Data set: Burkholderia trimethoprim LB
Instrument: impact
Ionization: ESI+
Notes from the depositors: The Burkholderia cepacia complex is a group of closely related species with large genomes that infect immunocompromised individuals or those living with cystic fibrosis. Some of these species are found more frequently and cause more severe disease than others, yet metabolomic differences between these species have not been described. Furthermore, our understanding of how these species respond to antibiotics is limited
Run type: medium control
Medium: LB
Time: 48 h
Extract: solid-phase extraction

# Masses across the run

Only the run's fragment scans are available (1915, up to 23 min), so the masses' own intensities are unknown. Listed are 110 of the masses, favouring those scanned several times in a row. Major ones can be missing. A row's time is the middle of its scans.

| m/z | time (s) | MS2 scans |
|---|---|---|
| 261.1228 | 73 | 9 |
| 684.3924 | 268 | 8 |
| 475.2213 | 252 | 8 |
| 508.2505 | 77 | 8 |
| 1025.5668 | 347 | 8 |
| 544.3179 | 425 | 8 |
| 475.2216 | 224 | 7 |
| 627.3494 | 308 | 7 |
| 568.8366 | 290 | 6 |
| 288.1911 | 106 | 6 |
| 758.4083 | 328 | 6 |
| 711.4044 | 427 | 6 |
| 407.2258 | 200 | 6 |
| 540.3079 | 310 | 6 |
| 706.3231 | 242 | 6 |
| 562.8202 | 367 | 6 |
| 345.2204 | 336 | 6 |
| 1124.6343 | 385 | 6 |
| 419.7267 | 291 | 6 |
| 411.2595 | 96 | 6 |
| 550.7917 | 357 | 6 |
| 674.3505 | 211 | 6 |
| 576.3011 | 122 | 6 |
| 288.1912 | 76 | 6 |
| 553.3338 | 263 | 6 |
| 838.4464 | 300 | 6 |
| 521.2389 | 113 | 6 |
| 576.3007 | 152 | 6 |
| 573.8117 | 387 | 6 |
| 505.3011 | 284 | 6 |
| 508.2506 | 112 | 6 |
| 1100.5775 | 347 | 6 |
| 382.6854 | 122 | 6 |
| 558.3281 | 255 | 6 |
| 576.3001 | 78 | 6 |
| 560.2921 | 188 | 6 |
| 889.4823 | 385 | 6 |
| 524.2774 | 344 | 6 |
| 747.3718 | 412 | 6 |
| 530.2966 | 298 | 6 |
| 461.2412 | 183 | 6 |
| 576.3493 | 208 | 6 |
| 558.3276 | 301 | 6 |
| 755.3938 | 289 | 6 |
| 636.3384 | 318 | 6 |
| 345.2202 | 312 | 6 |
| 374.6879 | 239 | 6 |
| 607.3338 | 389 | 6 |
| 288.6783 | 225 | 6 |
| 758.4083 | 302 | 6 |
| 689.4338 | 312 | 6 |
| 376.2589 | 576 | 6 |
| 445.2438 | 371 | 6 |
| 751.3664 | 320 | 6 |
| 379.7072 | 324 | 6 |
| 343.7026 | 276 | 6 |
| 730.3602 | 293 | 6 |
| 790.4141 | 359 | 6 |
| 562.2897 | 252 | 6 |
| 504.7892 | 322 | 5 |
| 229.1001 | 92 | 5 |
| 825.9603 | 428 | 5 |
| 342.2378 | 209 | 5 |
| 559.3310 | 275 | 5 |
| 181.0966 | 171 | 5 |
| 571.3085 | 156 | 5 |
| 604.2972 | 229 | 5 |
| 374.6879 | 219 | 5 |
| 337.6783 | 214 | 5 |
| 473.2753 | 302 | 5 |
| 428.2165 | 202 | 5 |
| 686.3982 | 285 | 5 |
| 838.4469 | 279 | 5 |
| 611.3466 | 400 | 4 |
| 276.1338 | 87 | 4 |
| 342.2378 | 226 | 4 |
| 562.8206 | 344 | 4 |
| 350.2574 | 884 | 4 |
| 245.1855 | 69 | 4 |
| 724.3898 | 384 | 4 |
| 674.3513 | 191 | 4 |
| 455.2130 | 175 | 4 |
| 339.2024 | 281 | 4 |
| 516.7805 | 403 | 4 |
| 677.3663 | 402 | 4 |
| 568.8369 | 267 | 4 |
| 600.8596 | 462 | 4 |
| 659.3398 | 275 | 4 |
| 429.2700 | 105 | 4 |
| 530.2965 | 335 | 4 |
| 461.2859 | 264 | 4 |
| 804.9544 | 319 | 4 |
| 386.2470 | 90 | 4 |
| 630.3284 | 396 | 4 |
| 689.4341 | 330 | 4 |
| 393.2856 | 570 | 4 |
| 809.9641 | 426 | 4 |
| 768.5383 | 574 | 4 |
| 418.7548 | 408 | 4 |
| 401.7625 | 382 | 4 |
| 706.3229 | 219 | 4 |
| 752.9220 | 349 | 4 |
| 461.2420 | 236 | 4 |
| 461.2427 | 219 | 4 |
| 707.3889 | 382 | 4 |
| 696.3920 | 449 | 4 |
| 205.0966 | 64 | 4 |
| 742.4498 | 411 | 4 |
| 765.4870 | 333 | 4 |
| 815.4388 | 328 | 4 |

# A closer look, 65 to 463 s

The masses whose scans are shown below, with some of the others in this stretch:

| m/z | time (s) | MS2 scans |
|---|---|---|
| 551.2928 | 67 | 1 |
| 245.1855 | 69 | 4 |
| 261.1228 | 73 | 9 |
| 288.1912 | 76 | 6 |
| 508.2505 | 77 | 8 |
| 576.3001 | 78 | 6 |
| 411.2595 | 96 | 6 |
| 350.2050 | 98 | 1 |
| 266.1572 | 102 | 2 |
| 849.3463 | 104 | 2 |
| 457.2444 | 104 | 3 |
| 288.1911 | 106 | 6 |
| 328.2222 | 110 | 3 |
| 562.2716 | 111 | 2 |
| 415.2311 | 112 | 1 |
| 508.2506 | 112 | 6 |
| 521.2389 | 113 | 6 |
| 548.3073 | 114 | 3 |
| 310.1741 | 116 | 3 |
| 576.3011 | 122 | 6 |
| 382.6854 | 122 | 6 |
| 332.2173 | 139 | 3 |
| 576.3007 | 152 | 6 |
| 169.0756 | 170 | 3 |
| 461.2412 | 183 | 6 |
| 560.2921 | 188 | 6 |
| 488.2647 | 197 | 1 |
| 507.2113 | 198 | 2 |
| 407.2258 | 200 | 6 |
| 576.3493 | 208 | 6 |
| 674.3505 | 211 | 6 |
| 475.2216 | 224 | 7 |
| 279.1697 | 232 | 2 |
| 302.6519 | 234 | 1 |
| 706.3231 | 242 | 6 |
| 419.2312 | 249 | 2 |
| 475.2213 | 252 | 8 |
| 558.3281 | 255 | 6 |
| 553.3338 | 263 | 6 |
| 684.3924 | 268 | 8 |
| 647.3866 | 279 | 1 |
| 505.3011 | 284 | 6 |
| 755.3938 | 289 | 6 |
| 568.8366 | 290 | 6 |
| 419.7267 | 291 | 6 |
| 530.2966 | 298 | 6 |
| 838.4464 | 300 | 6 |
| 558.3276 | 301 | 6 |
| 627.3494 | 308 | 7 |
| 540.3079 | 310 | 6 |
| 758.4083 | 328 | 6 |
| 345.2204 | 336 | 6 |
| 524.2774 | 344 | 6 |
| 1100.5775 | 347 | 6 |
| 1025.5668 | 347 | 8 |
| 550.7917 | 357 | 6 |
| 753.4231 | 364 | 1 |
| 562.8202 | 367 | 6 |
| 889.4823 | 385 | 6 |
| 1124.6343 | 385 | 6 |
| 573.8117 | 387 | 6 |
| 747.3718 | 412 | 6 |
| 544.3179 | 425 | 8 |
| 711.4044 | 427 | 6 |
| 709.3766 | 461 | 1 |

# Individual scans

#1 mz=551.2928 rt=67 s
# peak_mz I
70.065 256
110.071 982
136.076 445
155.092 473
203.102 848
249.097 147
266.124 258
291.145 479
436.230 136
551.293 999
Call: Ion C24H39N8O7+, likely [M+H]+ of C24H38N8O7; structure open. A better scan would help confirm this. (p = 0.89).
Chance of each structure for C24H38N8O7 [M+H]+: CC(C)CC(NC(=O)CNC(=O)C(CCC(N)=O)NC(=O)C(N)Cc1cnc[nH]1)C(=O)N1CCCC1C(=O)O (in silico) (6%) | CCC(C)C(NC(=O)CNC(=O)C(CCC(N)=O)NC(=O)C(N)Cc1cnc[nH]1)C(=O)N1CCCC1C(=O)O (in silico) (6%) | none of these (88%)
Assigned peaks: m/z 551.293 precursor | m/z 291.145 C14H19N4O3+ | m/z 266.124 C11H16N5O3+ | m/z 203.102 C8H15N2O4+ | m/z 155.092 C6H11N4O+ | m/z 136.076 C8H10NO+ | m/z 110.071 C5H8N3+ | m/z 70.065 C4H8N+

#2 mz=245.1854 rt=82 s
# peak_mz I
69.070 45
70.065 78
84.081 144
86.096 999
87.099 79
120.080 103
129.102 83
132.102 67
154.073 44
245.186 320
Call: Tentative: Leucylleucine (C12H24N2O3, [M+H]+), CC(C)CC(N)C(=O)NC(CC(C)C)C(=O)O, or a close isomer. Alternative with the same formula: H-Leu-Ile-OH (CCC(C)C(NC(=O)C(N)CC(C)C)C(=O)O).
Assigned peaks: m/z 245.186 precursor | m/z 132.102 C6H14NO2+ | m/z 129.102 C6H13N2O+ | m/z 86.096 C5H12N+ | m/z 84.081 C5H10N+ | m/z 70.065 C4H8N+

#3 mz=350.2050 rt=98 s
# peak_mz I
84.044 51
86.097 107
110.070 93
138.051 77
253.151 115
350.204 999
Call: Ion C16H29N3NaO4+, likely [M+Na]+ of C16H29N3O4; structure open. (p = 0.99).
Chance of each structure for C16H29N3O4 [M+Na]+: Ile-Val-Pro, CCC(C)C(N)C(=O)NC(C(=O)N1CCCC1C(=O)O)C(C)C (12%) | Leu-Val-Pro, CC(C)CC(N)C(=O)NC(C(=O)N1CCCC1C(=O)O)C(C)C (7%) | Val-Ile-Pro, CCC(C)C(NC(=O)C(N)C(C)C)C(=O)N1CCCC1C(=O)O (3%) | Val-Leu-Pro, CC(C)CC(NC(=O)C(N)C(C)C)C(=O)N1CCCC1C(=O)O (3%) | none of these (75%)
Assigned peaks: m/z 350.204 precursor | m/z 253.151 C11H22N2NaO3+ (C5H7NO lost) | m/z 86.097 C5H12N+ | m/z 84.044 C4H6NO+

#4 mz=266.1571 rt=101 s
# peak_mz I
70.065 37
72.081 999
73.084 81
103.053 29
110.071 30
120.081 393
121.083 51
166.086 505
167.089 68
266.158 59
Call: Low-mass fragments fit 72.081 C4H10N+.

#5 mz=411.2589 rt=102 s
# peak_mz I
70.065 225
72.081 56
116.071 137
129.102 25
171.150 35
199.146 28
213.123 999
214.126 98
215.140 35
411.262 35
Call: Likely CC(C)C(N)C(=O)NC(C(=O)N1CCCC1C(=O)N1CCCC1C(=O)O)C(C)C or a close isomer (C20H34N4O5, [M+H]+). (p = 0.76).
Assigned peaks: m/z 411.262 precursor | m/z 213.123 C10H17N2O3+ | m/z 116.071 C5H10NO2+ | m/z 72.081 C4H10N+ | m/z 70.065 C4H8N+

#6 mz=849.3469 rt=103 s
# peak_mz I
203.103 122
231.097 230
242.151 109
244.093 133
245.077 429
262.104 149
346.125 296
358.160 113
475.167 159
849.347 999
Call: Ion C33H53N8O18+, likely [M+H]+ of C33H52N8O18; structure open. A better scan would help confirm this. (p = 0.80).
Assigned peaks: m/z 849.347 precursor | m/z 346.125 C14H16N7O4+ | m/z 262.104 C10H12N7O2+

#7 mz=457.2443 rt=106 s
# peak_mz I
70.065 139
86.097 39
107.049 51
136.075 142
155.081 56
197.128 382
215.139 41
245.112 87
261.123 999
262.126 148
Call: [M+H]+ of C24H32N4O5; a weak lead is Mabetailiamide, CC(C)C1NC(=O)C2CCCN2C(=O)C(Cc2ccc(O)cc2)NC(=O)C2CCCN2C1=O or something close to it. (p = 0.60). Likely class: Carboxylic acids and derivatives.
Assigned peaks: m/z 261.123 C14H17N2O3+ | m/z 245.112 C10H17N2O5+ | m/z 215.139 C10H19N2O3+ | m/z 197.128 C10H17N2O2+ | m/z 155.081 C7H11N2O2+ | m/z 136.075 C8H10NO+ | m/z 107.049 C7H7O+ | m/z 70.065 C4H8N+

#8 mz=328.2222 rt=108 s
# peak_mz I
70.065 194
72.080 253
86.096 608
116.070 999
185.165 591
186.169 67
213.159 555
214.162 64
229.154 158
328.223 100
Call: Ion C16H30N3O4+, likely [M+H]+ of C16H29N3O4; structure open. (p = 0.99).
Chance of each structure for C16H29N3O4 [M+H]+: Ile-Val-Pro, CCC(C)C(N)C(=O)NC(C(=O)N1CCCC1C(=O)O)C(C)C (10%) | Val-Ile-Pro, CCC(C)C(NC(=O)C(N)C(C)C)C(=O)N1CCCC1C(=O)O (8%) | Leu-Val-Pro, CC(C)CC(N)C(=O)NC(C(=O)N1CCCC1C(=O)O)C(C)C (6%) | Val-Leu-Pro, CC(C)CC(NC(=O)C(N)C(C)C)C(=O)N1CCCC1C(=O)O (4%) | none of these (72%)
Assigned peaks: m/z 328.223 precursor | m/z 213.159 C11H21N2O2+ | m/z 185.165 C10H21N2O+ | m/z 116.070 C5H10NO2+ | m/z 86.096 C5H12N+ | m/z 72.080 C4H10N+ | m/z 70.065 C4H8N+

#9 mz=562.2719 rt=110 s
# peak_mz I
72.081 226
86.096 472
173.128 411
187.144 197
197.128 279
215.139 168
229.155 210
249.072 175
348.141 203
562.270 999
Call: Ion C23H40N5O11+, likely [M+H]+ of C23H39N5O11; structure open. (p = 0.96).
Chance of each structure for C23H39N5O11 [M+H]+: CCC(C)C(N)C(=O)NC(C(=O)NC(C(=O)NC(CC(=O)O)C(=O)NC(CC(=O)O)C(=O)O)C(C)C)C(C)O (in silico) (17%) | none of these (83%)
Assigned peaks: m/z 562.270 precursor | m/z 249.072 C8H13N2O7+ | m/z 215.139 C10H19N2O3+ | m/z 197.128 C10H17N2O2+ | m/z 187.144 C9H19N2O2+ | m/z 173.128 C8H17N2O2+ | m/z 86.096 C5H12N+ | m/z 72.081 C4H10N+

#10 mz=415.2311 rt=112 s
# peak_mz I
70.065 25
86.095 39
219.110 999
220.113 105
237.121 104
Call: Tentative composition C20H32N4NaO4+. (p = 0.80).
Assigned peaks: m/z 237.121 C10H18N2NaO3+ | m/z 219.110 C10H16N2NaO2+

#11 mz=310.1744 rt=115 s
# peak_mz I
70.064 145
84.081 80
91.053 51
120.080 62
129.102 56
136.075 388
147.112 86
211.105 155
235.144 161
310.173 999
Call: Tentative composition C13H25N3NaO4+. A better scan would help confirm this. (p = 0.64).
Assigned peaks: m/z 310.173 precursor | m/z 235.144 C13H19N2O2+ | m/z 211.105 C8H16N2NaO3+ (C5H9NO lost) | m/z 147.112 C6H15N2O2+ | m/z 136.075 C8H10NO+ | m/z 129.102 C6H13N2O+ | m/z 91.053 C7H7+ | m/z 84.081 C5H10N+ | m/z 70.064 C4H8N+

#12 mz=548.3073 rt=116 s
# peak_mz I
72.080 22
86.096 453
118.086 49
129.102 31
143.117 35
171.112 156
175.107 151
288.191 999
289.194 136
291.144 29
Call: Low-mass fragments fit 86.096 C5H12N+. Often a marker: 86.096 (leucine or isoleucine immonium); isomers are possible.

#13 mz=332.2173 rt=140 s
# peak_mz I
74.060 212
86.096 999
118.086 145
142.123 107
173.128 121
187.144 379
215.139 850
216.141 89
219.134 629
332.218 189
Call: Ion C15H30N3O5+, likely [M+H]+ of C15H29N3O5; structure open. (p = 0.98).
Chance of each structure for C15H29N3O5 [M+H]+: Ile-Thr-Val, CCC(C)C(N)C(=O)NC(C(=O)NC(C(=O)O)C(C)C)C(C)O (28%) | Leu-Thr-Val, CC(C)CC(N)C(=O)NC(C(=O)NC(C(=O)O)C(C)C)C(C)O (18%) | none of these (54%)
Assigned peaks: m/z 332.218 precursor | m/z 219.134 C9H19N2O4+ | m/z 215.139 C10H19N2O3+ | m/z 187.144 C9H19N2O2+ | m/z 173.128 C8H17N2O2+ | m/z 142.123 C8H16NO+ | m/z 118.086 C5H12NO2+ | m/z 86.096 C5H12N+ | m/z 74.060 C3H8NO+

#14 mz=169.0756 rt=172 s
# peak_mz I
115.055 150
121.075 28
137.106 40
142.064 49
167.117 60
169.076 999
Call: Ion C11H9N2+, likely [M+H]+ of C11H8N2; structure open. (p = 0.98).
Chance of each structure for C11H8N2 [M+H]+: Norharman, c1ccc2c(c1)[nH]c1cnccc12 (41%) | Carboline, c1ccc2c(c1)[nH]c1ncccc12 (14%) | 5-Carboline, c1ccc2c(c1)[nH]c1ccncc12 (4%) | none of these (41%)
Assigned peaks: m/z 169.076 precursor | m/z 142.064 C10H8N+ (HCN lost) | m/z 115.055 C9H7+ (C2H2N2 lost)

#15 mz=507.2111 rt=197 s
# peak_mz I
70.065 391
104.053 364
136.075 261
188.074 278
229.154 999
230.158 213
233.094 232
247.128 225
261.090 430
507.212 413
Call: Low-mass fragments fit 70.065 C4H8N+. Often a marker: 70.065 (proline immonium); isomers are possible.

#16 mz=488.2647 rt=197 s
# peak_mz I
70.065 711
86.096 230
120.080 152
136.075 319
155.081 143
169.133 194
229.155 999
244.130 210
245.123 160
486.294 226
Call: Low-mass fragments fit 169.133 C9H17N2O+, 155.081 C7H11N2O2+, 136.075 C8H10NO+, 86.096 C5H12N+, 70.065 C4H8N+. Often a marker: 136.075 (tyrosine immonium), 86.096 (leucine or isoleucine immonium), 70.065 (proline immonium); isomers are possible.

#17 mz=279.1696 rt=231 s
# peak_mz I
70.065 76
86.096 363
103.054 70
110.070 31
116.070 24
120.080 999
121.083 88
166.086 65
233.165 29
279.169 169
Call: [M+H]+, C15H22N2O3, N(C(=O)C(N)Cc1ccccc1)C(CC(C)C)C(=O)O, H-Phe-Leu-OH [level 2] Ambiguous: H-Leu-Phe-OH (CC(C)CC(N)C(=O)NC(Cc1ccccc1)C(=O)O) fits too.
Assigned peaks: m/z 279.169 precursor | m/z 233.165 C14H21N2O+ (CH2O2 lost) | m/z 103.054 C8H7+ | m/z 86.096 C5H12N+ | m/z 70.065 C4H8N+

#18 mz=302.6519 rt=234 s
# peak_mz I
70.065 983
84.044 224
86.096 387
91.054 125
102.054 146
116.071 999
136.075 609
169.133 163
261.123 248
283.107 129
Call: Low-mass fragments fit 102.054 C4H8NO2+, 91.054 C7H7+, 86.096 C5H12N+, 84.044 C4H6NO+, 70.065 C4H8N+. Often a marker: 86.096 (leucine or isoleucine immonium), 84.044 (glutamate or glutamine fragment), 70.065 (proline immonium); isomers are possible.

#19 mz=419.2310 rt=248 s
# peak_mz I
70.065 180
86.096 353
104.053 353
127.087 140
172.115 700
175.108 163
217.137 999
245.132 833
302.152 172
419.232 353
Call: Ion C18H35N4O5S+, likely [M+H]+ of C18H34N4O5S; structure open. (p = 0.97). Likely class: Polypeptides.
Chance of each structure for C18H34N4O5S [M+H]+: CSCCC(N)C(=O)NC(CC(C)C)C(=O)NCC(=O)NC(C(=O)O)C(C)C (in silico) (7%) | CCC(C)C(NC(=O)C(N)CCSC)C(=O)NCC(=O)NC(C(=O)O)C(C)C (in silico) (5%) | none of these (88%)
Assigned peaks: m/z 419.232 precursor | m/z 302.152 C13H24N3O3S+ | m/z 245.132 C11H21N2O2S+ | m/z 217.137 C10H21N2OS+ | m/z 175.108 C7H15N2O3+ | m/z 172.115 C9H18NS+ | m/z 127.087 C6H11N2O+ | m/z 104.053 C4H10NS+ | m/z 86.096 C5H12N+ | m/z 70.065 C4H8N+

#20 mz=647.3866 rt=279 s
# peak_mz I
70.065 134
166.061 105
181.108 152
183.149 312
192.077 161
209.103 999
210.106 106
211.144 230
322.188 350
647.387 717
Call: Ion C31H51N8O7+, likely [M+H]+ of C31H50N8O7; structure open. (p = 0.95).
Assigned peaks: m/z 647.387 precursor | m/z 211.144 C11H19N2O2+ | m/z 209.103 C9H13N4O2+ | m/z 192.077 C9H10N3O2+ | m/z 181.108 C8H13N4O+ | m/z 166.061 C7H8N3O2+ | m/z 70.065 C4H8N+

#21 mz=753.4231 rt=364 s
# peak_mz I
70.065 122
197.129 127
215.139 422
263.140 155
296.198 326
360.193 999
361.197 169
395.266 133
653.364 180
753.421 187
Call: Formula only (level 4): C42H53FN8O4, [M+H]+.
Assigned peaks: m/z 753.421 precursor | m/z 215.139 C10H19N2O3+ | m/z 197.129 C7H18FN2O3+ | m/z 70.065 C4H8N+

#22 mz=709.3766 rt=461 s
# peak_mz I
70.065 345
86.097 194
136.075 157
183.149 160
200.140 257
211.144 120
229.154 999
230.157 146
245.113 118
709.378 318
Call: Low-mass fragments fit 86.097 C5H12N+, 70.065 C4H8N+. Often a marker: 86.097 (leucine or isoleucine immonium), 70.065 (proline immonium); isomers are possible.

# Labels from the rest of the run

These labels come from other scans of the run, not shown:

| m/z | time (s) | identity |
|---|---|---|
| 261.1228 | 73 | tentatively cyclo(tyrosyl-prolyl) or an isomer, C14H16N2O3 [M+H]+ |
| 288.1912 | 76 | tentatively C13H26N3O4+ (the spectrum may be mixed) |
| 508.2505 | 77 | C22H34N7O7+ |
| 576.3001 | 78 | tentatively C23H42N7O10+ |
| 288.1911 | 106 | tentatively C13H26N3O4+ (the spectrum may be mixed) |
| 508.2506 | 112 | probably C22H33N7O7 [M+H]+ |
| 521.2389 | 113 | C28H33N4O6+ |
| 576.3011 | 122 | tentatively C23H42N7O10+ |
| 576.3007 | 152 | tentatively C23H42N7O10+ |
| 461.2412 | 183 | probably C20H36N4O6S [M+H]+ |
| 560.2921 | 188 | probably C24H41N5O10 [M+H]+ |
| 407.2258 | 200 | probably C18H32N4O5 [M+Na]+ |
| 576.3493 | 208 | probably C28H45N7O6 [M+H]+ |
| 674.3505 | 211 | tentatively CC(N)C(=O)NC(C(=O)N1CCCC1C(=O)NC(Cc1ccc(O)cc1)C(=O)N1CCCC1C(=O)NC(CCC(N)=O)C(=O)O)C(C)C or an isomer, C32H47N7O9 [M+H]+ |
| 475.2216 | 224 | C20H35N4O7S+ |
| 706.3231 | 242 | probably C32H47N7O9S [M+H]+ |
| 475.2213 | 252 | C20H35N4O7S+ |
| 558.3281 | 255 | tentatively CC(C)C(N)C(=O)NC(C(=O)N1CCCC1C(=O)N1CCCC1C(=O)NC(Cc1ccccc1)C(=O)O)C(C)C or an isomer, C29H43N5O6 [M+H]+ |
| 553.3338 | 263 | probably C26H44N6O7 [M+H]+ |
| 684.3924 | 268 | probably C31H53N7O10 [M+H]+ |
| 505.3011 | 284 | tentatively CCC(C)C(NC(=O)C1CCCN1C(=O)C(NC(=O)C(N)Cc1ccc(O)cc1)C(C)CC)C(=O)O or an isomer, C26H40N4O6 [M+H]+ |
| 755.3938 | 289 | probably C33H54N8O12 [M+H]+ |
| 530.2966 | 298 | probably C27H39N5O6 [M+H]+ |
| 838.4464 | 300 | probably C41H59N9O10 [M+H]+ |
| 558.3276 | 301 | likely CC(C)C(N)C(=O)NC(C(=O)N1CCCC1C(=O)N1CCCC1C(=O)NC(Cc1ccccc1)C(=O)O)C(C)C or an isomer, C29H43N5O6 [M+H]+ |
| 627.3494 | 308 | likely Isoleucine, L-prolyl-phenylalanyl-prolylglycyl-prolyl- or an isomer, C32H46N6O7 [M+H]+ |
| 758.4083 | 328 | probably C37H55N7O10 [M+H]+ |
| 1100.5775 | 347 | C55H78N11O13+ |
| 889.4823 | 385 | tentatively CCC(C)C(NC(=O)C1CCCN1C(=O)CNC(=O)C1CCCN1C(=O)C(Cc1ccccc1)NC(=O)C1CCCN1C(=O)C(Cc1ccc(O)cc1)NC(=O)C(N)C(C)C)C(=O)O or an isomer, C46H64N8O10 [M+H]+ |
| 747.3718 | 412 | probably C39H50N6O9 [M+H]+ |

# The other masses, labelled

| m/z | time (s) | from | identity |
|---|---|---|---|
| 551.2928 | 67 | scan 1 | probably C24H38N8O7 [M+H]+ |
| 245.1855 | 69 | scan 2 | tentatively Leucylleucine or an isomer, C12H24N2O3 [M+H]+ |
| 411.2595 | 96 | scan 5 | likely CC(C)C(N)C(=O)NC(C(=O)N1CCCC1C(=O)N1CCCC1C(=O)O)C(C)C or an isomer, C20H34N4O5 [M+H]+ |
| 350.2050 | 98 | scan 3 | probably C16H29N3O4 [M+Na]+ |
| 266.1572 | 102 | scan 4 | unknown |
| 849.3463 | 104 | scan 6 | probably C33H52N8O18 [M+H]+ |
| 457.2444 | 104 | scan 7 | tentatively Mabetailiamide or an isomer, C24H32N4O5 [M+H]+ |
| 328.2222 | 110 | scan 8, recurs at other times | probably C16H29N3O4 [M+H]+ (perhaps background, or a peak's tail) |
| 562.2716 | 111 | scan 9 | probably C23H39N5O11 [M+H]+ |
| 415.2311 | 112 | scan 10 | tentatively C20H32N4NaO4+ |
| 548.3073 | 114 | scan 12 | unknown |
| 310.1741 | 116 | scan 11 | tentatively C13H25N3NaO4+ |
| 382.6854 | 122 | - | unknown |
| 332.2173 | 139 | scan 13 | probably C15H29N3O5 [M+H]+ |
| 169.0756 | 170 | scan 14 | probably C11H8N2 [M+H]+ |
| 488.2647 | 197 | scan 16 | unknown |
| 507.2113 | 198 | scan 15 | unknown |
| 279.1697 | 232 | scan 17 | putatively H-Phe-Leu-OH or an isomer, C15H22N2O3 [M+H]+ |
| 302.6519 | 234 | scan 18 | unknown |
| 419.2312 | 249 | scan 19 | probably C18H34N4O5S [M+H]+ |
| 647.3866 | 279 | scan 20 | probably C31H50N8O7 [M+H]+ |
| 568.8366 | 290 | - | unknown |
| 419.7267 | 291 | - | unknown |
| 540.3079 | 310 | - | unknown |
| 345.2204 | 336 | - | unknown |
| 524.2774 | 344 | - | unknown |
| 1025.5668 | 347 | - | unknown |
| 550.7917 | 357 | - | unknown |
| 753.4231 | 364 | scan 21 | probably C42H53FN8O4 [M+H]+ |
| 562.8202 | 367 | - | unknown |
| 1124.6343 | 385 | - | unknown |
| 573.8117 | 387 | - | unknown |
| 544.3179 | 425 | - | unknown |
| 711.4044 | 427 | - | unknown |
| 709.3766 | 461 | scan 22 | unknown |